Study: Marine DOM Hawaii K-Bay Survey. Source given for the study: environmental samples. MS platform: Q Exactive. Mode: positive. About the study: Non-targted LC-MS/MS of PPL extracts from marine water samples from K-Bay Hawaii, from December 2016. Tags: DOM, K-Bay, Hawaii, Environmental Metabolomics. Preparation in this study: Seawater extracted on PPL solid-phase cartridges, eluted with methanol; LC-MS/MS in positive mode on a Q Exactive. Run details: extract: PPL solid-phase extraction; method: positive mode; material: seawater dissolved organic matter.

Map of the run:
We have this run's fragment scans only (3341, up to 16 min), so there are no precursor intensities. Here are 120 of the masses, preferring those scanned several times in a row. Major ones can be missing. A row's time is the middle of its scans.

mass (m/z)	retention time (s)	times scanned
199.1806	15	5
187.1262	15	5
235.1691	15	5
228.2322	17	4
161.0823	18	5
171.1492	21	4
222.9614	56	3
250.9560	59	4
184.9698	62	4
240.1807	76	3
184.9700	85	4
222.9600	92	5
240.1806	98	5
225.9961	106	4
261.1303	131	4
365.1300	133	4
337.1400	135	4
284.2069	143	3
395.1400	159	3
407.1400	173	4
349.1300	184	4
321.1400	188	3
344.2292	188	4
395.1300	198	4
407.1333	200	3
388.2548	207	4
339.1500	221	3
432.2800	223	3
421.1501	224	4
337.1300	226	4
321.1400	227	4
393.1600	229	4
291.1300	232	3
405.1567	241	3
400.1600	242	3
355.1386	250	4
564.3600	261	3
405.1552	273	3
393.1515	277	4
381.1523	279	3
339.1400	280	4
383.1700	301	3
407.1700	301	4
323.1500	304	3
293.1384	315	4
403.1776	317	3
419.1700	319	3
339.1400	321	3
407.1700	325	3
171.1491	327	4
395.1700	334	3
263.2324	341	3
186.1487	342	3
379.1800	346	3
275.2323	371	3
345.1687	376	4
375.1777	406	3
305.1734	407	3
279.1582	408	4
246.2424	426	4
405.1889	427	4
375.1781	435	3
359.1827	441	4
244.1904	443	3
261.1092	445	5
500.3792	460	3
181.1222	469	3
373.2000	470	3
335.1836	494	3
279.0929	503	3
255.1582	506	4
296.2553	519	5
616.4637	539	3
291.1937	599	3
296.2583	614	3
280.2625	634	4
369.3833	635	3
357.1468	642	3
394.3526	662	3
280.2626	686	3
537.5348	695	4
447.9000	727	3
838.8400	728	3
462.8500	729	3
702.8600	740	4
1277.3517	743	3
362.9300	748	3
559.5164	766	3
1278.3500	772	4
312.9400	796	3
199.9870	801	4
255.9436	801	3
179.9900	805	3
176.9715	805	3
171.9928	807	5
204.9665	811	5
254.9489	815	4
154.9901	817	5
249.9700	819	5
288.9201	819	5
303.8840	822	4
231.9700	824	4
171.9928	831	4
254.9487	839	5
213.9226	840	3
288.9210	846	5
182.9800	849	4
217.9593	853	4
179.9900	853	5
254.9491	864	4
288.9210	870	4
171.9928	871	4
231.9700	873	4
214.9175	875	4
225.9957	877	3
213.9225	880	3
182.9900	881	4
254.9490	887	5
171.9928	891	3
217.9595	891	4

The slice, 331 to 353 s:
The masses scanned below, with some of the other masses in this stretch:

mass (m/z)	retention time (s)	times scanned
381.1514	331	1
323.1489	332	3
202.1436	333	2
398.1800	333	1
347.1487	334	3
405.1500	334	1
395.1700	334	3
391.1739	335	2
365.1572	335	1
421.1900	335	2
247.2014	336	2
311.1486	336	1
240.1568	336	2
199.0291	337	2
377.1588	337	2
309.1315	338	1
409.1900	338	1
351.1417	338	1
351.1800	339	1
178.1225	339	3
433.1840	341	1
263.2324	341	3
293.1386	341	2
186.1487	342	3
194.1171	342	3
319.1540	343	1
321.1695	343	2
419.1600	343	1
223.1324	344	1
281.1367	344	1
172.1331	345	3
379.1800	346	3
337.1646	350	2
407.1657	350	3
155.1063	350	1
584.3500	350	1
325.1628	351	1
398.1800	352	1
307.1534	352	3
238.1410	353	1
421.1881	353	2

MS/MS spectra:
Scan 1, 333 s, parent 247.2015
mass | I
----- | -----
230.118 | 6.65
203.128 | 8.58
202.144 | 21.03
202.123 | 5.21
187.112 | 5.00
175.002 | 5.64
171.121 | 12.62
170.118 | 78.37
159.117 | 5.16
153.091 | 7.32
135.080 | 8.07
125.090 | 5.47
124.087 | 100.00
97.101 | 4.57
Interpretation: Ion formula probably C12H27N2O3+.

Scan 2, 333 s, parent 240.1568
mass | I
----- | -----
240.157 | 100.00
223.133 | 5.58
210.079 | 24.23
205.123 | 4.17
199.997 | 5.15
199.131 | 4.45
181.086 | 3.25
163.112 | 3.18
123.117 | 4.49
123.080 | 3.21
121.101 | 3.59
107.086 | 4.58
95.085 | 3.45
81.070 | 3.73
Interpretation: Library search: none. No confident formula.

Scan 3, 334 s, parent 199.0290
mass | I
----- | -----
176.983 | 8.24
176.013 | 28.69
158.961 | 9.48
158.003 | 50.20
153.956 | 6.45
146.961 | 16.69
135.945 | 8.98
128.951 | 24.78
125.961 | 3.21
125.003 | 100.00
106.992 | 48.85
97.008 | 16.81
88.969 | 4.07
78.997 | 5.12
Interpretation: Likely inorganic or metal-containing ion. A better scan would help confirm this.

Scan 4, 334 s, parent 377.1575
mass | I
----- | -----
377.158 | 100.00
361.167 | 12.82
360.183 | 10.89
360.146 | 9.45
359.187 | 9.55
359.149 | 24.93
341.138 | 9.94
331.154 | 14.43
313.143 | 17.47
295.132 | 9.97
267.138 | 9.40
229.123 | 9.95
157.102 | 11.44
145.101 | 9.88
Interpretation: Likely metal adduct ion.

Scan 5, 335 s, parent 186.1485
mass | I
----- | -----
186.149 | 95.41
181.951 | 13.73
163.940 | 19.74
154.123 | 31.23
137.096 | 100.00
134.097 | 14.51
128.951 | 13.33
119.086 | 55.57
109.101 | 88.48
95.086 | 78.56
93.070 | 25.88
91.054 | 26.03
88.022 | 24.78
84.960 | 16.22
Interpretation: Ion C10H20NO2+, likely [M+H]+ of C10H19NO2; structure open.
Fragment ions: 91.054 C7H7+ | 93.070 C7H9+ | 95.086 C7H11+ (C3H9NO2 lost) | 109.101 C8H13+ (C2H7NO2 lost) | 119.086 C9H11+ | 134.097 C9H12N+ | 137.096 C9H13O+ | 154.123 C9H16NO+ (CH4O lost) | 186.149 precursor
Candidates for C10H19NO2 [M+H]+, with the chance of each: methyl 2-[1-(aminomethyl)cyclohexyl]acetate, COC(=O)CC1(CN)CCCCC1, p=0.47 | none of these, p=0.53

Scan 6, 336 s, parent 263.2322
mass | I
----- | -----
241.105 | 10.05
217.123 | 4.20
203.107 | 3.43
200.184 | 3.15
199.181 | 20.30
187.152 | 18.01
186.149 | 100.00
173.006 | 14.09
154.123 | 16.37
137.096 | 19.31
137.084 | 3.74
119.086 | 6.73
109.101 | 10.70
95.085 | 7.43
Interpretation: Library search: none. Ranked ion formulas (unconfirmed): C13H31N2O3+, score 0.11.

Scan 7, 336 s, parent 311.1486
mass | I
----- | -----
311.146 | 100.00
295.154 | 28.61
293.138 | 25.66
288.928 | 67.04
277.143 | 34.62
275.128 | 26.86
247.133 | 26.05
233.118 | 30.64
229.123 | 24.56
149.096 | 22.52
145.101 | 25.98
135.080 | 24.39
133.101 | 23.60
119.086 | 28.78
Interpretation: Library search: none. No confident formula. Neutral losses: H2O to 293.138, 2 H2O to 275.128, CH2O2 + H2O to 247.133, C6H10O5 to 149.096. Small ions: 145.101 C11H13+, 133.101 C10H13+, 119.086 C9H11+.

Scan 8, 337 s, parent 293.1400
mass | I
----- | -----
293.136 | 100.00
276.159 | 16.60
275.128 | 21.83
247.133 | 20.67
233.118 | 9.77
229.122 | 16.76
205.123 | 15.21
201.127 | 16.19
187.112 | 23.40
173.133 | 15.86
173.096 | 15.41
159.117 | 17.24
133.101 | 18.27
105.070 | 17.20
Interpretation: Ion formula probably C16H21O5+.
Fragment ions: 105.070 C8H9+ (C8H12O5 lost) | 133.101 C10H13+ (C6H8O5 lost) | 159.117 C12H15+ (C4H6O5 lost) | 173.096 C12H13O+ (C4H8O4 lost) | 173.133 C13H17+ (C3H4O5 lost) | 187.112 C13H15O+ (C3H6O4 lost) | 201.127 C14H17O+ (C2H4O4 lost) | 205.123 C13H17O2+ (C3H4O3 lost) | 229.122 C15H17O2+ (CH2O2 + H2O lost) | 233.118 C14H17O3+ (C2H4O2 lost) | 247.133 C15H19O3+ (CH2O2 lost) | 275.128 C16H19O4+ (H2O lost) | 293.136 precursor

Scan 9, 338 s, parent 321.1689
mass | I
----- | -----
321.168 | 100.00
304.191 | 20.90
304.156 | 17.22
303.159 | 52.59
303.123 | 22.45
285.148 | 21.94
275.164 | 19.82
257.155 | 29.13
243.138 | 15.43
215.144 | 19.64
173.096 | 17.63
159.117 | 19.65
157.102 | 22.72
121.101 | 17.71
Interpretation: The ion is C18H25O5+. May be an in-source fragment.
Fragment ions: 121.101 C9H13+ | 157.102 C12H13+ (C6H12O5 lost) | 159.117 C12H15+ (C6H10O5 lost) | 173.096 C12H13O+ (C6H12O4 lost) | 215.144 C15H19O+ (C3H6O4 lost) | 243.138 C16H19O2+ (C2H6O3 lost) | 257.155 C17H21O2+ (CH2O2 + H2O lost) | 275.164 C17H23O3+ (CH2O2 lost) | 285.148 C18H21O3+ (2 H2O lost) | 303.159 C18H23O4+ (H2O lost) | 321.168 precursor

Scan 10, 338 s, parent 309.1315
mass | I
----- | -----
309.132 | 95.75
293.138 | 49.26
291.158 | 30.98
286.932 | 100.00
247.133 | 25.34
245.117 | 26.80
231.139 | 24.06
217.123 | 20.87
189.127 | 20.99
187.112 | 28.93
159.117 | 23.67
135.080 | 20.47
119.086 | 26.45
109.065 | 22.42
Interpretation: Ion formula probably C16H21O6+. A better scan would help confirm this.
Fragment ions: 109.065 C7H9O+ | 119.086 C9H11+ (C7H10O6 lost) | 135.080 C9H11O+ (C7H10O5 lost) | 159.117 C12H15+ (C4H6O6 lost) | 187.112 C13H15O+ (C3H6O5 lost) | 189.127 C13H17O+ (C3H4O5 lost) | 217.123 C14H17O2+ (C2H4O4 lost) | 231.139 C15H19O2+ (CH2O4 lost) | 245.117 C15H17O3+ (CH2O2 + H2O lost) | 247.133 C15H19O3+ (CH2O3 lost) | 309.132 precursor

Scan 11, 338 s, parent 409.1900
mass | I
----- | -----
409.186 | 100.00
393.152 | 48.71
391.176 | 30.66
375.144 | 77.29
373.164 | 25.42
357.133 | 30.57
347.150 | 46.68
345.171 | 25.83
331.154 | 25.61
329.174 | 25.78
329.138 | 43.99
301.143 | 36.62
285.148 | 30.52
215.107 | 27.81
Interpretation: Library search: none. No confident formula.

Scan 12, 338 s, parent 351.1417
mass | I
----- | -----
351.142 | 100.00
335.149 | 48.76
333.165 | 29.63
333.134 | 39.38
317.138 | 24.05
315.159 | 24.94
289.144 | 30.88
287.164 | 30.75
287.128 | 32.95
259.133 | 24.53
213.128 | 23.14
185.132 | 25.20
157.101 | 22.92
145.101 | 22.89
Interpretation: Ion formula probably C16H24NaO7+.
Fragment ions: 145.101 C11H13+ | 157.101 C12H13+ | 185.132 C14H17+ | 213.128 C15H17O+ | 259.133 C16H19O3+ | 351.142 precursor

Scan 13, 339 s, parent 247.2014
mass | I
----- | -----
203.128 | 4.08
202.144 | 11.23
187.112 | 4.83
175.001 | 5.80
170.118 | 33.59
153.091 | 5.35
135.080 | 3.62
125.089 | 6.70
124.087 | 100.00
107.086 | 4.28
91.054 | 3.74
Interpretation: Ion formula probably C12H27N2O3+.

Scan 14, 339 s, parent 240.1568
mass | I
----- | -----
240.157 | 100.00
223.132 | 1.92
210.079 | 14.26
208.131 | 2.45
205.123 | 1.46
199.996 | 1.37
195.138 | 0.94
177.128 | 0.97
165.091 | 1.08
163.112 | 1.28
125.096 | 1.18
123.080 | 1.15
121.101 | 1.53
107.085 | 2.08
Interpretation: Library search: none. No confident formula. Neutral losses: NH3 to 223.132, CH4O to 208.131.

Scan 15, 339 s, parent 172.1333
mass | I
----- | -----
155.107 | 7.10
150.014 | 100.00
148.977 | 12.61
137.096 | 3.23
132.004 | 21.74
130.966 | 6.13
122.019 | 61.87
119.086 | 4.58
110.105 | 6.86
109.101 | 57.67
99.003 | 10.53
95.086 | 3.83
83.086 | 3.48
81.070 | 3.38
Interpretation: Ion C9H18NO2+, likely [M+NH4]+ of C9H14O2; structure open. Some main peaks are unassigned, so the spectrum may be mixed.

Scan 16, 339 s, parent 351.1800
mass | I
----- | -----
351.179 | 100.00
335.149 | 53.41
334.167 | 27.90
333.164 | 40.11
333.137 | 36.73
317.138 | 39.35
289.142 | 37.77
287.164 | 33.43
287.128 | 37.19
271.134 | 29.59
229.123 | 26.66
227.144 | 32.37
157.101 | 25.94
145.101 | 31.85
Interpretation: Ion C19H27O6+, likely [M+H]+ of C19H26O6; structure open.
Fragment ions: 145.101 C11H13+ | 157.101 C12H13+ (C7H14O6 lost) | 227.144 C16H19O+ (C3H8O5 lost) | 229.123 C15H17O2+ (C4H10O4 lost) | 271.134 C17H19O3+ | 287.128 C17H19O4+ | 287.164 C18H23O3+ (CH2O2 + H2O lost) | 289.142 C17H21O4+ (C2H6O2 lost) | 317.138 C18H21O5+ | 335.149 C18H23O6+ (CH4 lost) | 351.179 precursor

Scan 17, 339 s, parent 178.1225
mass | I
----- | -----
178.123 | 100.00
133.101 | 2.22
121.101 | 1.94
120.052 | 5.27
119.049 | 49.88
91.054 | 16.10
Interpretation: The ion is C11H16NO+.
Fragment ions: 91.054 C7H7+ (C4H9NO lost) | 119.049 C8H7O+ (C3H9N lost) | 133.101 C10H13+ (CH3NO lost) | 178.123 precursor

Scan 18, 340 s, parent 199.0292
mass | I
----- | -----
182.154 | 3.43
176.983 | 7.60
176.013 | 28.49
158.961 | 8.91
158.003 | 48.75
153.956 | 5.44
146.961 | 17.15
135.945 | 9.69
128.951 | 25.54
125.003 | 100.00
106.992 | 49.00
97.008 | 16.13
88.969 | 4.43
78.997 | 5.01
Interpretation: Likely inorganic or metal-containing ion. A better scan would help confirm this.

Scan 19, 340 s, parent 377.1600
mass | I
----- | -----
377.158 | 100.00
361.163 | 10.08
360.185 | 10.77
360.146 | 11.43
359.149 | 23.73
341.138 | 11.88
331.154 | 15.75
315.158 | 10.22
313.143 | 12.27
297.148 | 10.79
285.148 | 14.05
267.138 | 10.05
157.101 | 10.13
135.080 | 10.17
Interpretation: Ion C20H25O7+, likely [M+H]+ of C20H24O7; structure open.
Fragment ions: 135.080 C9H11O+ | 157.101 C12H13+ | 267.138 C18H19O2+ (C2H6O5 lost) | 285.148 C18H21O3+ (C2H4O4 lost) | 297.148 C19H21O3+ (CH4O4 lost) | 313.143 C19H21O4+ (CH2O2 + H2O lost) | 315.158 C19H23O4+ (CH2O3 lost) | 331.154 C19H23O5+ (CH2O2 lost) | 341.138 C20H21O5+ (2 H2O lost) | 359.149 C20H23O6+ (H2O lost) | 377.158 precursor

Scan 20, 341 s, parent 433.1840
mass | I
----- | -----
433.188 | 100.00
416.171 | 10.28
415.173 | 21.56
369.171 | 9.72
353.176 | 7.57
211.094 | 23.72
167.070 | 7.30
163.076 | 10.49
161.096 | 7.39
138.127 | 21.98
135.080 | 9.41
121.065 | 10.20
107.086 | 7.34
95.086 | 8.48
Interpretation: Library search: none. No confident formula. Neutral losses: H2O to 415.173. Small ions: 138.127 C9H16N+, 107.086 C8H11+, 95.086 C7H11+.

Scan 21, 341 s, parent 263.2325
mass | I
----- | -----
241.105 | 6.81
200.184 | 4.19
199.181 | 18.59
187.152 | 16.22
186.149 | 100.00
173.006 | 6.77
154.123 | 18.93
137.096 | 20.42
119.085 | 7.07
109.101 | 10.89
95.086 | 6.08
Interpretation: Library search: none. No confident formula.

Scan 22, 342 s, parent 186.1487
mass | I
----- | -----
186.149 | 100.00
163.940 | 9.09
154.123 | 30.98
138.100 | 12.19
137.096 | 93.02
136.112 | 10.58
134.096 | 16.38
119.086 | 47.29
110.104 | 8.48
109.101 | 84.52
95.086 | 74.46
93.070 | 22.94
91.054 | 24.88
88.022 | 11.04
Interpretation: Ion C10H20NO2+, likely [M+H]+ of C10H19NO2; structure open.
Fragment ions: 91.054 C7H7+ | 93.070 C7H9+ | 95.086 C7H11+ (C3H9NO2 lost) | 109.101 C8H13+ (C2H7NO2 lost) | 119.086 C9H11+ | 134.096 C9H12N+ | 136.112 C9H14N+ | 137.096 C9H13O+ | 154.123 C9H16NO+ (CH4O lost) | 186.149 precursor
Candidates for C10H19NO2 [M+H]+, with the chance of each: methyl 2-[1-(aminomethyl)cyclohexyl]acetate, COC(=O)CC1(CN)CCCCC1, p=0.47 | none of these, p=0.53

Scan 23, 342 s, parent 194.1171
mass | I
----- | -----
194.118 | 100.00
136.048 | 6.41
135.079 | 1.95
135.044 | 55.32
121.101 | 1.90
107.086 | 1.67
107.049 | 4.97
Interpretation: The ion is C11H16NO2+.
Fragment ions: 107.049 C7H7O+ (C4H9NO lost) | 135.044 C8H7O2+ (C3H9N lost) | 194.118 precursor

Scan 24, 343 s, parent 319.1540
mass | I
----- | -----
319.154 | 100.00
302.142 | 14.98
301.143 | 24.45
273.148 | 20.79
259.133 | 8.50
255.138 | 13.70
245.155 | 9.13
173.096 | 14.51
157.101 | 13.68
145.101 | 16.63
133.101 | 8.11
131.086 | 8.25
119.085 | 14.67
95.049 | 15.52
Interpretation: The ion is C18H23O5+.
Fragment ions: 95.049 C6H7O+ | 119.085 C9H11+ | 131.086 C10H11+ (C8H12O5 lost) | 133.101 C10H13+ (C8H10O5 lost) | 145.101 C11H13+ (C7H10O5 lost) | 157.101 C12H13+ (C6H10O5 lost) | 173.096 C12H13O+ (C6H10O4 lost) | 245.155 C16H21O2+ (C2H2O3 lost) | 255.138 C17H19O2+ (CH2O2 + H2O lost) | 259.133 C16H19O3+ (C2H4O2 lost) | 273.148 C17H21O3+ (CH2O2 lost) | 301.143 C18H21O4+ (H2O lost) | 319.154 precursor

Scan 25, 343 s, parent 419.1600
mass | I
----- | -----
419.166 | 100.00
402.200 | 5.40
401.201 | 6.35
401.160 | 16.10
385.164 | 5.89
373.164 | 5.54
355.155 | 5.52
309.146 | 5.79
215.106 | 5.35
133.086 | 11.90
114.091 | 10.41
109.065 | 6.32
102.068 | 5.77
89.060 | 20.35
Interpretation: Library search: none. No confident formula. Small ions: 89.060 C4H9O2+. Commonly read as 89.060 (polyethylene glycol unit), though other structures fit.

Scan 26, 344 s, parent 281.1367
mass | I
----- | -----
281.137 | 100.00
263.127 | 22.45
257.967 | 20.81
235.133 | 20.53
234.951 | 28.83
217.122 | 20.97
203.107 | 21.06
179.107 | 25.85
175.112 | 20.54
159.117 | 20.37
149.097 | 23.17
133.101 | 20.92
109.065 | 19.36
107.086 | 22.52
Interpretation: Ion C15H21O5+, likely [M+H]+ of C15H20O5; structure open.
Fragment ions: 107.086 C8H11+ (C7H10O5 lost) | 109.065 C7H9O+ (C8H12O4 lost) | 133.101 C10H13+ (C5H8O5 lost) | 149.097 C10H13O+ (C5H8O4 lost) | 159.117 C12H15+ (C3H6O5 lost) | 175.112 C12H15O+ (C3H6O4 lost) | 179.107 C11H15O2+ (C4H6O3 lost) | 203.107 C13H15O2+ (C2H6O3 lost) | 217.122 C14H17O2+ (CH2O2 + H2O lost) | 235.133 C14H19O3+ (CH2O2 lost) | 263.127 C15H19O4+ (H2O lost) | 281.137 precursor
Candidates for C15H20O5 [M+H]+, with the chance of each: C=C1C(=O)OC2C1CCC(C)C1(CCC(=O)O1)C2(C)O, p=0.34 | none of these, p=0.66

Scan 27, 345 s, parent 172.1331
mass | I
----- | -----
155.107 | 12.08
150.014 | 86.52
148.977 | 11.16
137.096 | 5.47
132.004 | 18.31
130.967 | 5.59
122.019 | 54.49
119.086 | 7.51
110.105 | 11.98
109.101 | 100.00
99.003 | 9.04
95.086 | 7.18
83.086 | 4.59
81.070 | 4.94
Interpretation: Ion C9H18NO2+, likely [M+NH4]+ of C9H14O2; structure open. Some main peaks are unassigned, so the spectrum may be mixed.

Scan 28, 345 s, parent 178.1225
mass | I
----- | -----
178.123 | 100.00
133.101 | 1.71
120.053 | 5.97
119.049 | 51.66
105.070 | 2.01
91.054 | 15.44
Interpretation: The ion is C11H16NO+.
Fragment ions: 91.054 C7H7+ (C4H9NO lost) | 119.049 C8H7O+ (C3H9N lost) | 178.123 precursor

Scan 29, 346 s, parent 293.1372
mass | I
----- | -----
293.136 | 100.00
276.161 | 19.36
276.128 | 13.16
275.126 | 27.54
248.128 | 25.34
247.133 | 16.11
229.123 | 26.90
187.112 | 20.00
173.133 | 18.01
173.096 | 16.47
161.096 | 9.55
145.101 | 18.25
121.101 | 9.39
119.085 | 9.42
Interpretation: Ion formula probably C16H21O5+.
Fragment ions: 119.085 C9H11+ (C7H10O5 lost) | 121.101 C9H13+ (C7H8O5 lost) | 145.101 C11H13+ (C5H8O5 lost) | 161.096 C11H13O+ (C5H8O4 lost) | 173.096 C12H13O+ (C4H8O4 lost) | 173.133 C13H17+ (C3H4O5 lost) | 187.112 C13H15O+ (C3H6O4 lost) | 229.123 C15H17O2+ (CH2O2 + H2O lost) | 247.133 C15H19O3+ (CH2O2 lost) | 293.136 precursor

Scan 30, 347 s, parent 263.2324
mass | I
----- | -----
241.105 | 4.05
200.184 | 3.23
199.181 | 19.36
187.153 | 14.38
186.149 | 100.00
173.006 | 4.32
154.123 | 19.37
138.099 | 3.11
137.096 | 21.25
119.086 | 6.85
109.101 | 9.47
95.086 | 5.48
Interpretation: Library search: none. Ranked ion formulas (unconfirmed): C13H31N2O3+, score 0.13.

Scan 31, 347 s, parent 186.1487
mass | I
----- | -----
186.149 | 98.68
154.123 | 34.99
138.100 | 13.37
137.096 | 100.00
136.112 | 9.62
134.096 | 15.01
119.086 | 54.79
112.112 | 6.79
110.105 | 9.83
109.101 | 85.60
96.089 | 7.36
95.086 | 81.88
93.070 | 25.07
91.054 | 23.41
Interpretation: The ion is C10H20NO2+.
Fragment ions: 91.054 C7H7+ | 93.070 C7H9+ | 95.086 C7H11+ (C3H9NO2 lost) | 109.101 C8H13+ (C2H7NO2 lost) | 112.112 C7H14N+ (C3H6O2 lost) | 119.086 C9H11+ | 134.096 C9H12N+ | 136.112 C9H14N+ | 137.096 C9H13O+ | 154.123 C9H16NO+ (CH4O lost) | 186.149 precursor

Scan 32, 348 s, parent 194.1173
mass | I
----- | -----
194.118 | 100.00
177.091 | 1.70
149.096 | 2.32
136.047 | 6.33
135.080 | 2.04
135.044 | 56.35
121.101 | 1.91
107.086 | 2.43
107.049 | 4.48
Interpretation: The ion is C11H16NO2+.
Fragment ions: 107.049 C7H7O+ (C4H9NO lost) | 107.086 C8H11+ (C3H5NO2 lost) | 135.044 C8H7O2+ (C3H9N lost) | 149.096 C10H13O+ (CH3NO lost) | 194.118 precursor

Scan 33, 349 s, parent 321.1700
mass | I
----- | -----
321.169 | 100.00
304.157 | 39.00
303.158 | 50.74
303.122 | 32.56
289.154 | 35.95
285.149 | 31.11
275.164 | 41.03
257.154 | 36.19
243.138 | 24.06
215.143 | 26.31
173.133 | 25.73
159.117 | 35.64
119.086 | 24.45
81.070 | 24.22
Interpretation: Ion C18H25O5+, likely [M+H]+ of C18H24O5; structure open.
Fragment ions: 81.070 C6H9+ | 119.086 C9H11+ | 159.117 C12H15+ (C6H10O5 lost) | 173.133 C13H17+ (C5H8O5 lost) | 215.143 C15H19O+ (C3H6O4 lost) | 243.138 C16H19O2+ (C2H6O3 lost) | 257.154 C17H21O2+ (CH2O2 + H2O lost) | 275.164 C17H23O3+ (CH2O2 lost) | 285.149 C18H21O3+ (2 H2O lost) | 303.158 C18H23O4+ (H2O lost) | 321.169 precursor

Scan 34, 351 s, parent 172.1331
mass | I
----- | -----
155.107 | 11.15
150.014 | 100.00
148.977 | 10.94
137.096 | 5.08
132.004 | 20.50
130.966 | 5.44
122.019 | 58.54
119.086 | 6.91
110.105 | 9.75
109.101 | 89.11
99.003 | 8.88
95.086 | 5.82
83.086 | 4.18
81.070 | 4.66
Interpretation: Ion C9H18NO2+, likely [M+NH4]+ of C9H14O2; structure open. Some main peaks are unassigned, so the spectrum may be mixed.

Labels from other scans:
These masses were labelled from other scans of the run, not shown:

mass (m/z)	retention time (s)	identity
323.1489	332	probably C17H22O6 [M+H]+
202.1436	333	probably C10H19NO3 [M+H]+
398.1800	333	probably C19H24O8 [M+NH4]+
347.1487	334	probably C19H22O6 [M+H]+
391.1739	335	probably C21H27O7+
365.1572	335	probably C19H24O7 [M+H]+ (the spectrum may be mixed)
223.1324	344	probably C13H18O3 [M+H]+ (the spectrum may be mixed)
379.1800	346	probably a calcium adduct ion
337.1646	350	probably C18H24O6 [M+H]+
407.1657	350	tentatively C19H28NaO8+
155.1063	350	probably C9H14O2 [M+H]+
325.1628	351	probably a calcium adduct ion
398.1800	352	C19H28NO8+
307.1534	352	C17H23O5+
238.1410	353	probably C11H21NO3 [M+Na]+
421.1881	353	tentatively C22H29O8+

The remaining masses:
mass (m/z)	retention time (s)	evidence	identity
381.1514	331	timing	probably [M+H]+ of the molecule that gives 398.1800 (C19H24O8)
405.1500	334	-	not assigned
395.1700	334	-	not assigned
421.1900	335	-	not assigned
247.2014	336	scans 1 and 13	tentatively C12H27N2O3+
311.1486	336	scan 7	not assigned
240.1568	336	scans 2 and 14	not assigned
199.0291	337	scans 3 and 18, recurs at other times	probably an inorganic or metal-containing ion (perhaps background, or a peak's tail)
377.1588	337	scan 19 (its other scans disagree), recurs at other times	probably C20H24O7 [M+H]+ (perhaps background, or a peak's tail)
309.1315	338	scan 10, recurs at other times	tentatively C16H21O6+ (perhaps background, or a peak's tail)
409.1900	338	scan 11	not assigned
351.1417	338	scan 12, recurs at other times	tentatively C16H24NaO7+ (perhaps background, or a peak's tail)
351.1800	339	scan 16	probably C19H26O6 [M+H]+
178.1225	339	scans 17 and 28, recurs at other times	C11H16NO+ (perhaps background, or a peak's tail)
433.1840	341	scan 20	not assigned
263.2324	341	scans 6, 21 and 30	not assigned
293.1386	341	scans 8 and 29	tentatively C16H21O5+
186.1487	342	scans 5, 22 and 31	probably C10H19NO2 [M+H]+
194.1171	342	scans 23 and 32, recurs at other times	C11H16NO2+ (perhaps background, or a peak's tail)
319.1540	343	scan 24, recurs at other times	C18H23O5+ (perhaps background, or a peak's tail)
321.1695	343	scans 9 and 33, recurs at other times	probably C18H24O5 [M+H]+ (perhaps background, or a peak's tail)
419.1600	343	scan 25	not assigned
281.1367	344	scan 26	probably C15H20O5 [M+H]+
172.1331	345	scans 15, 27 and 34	probably C9H14O2 [M+NH4]+ (the spectrum may be mixed)
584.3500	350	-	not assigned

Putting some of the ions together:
- At 333 s, 2 masses probably come from one molecule, C19H24O8: 398.1800 [M+NH4]+ and 381.1514 [M+H]+.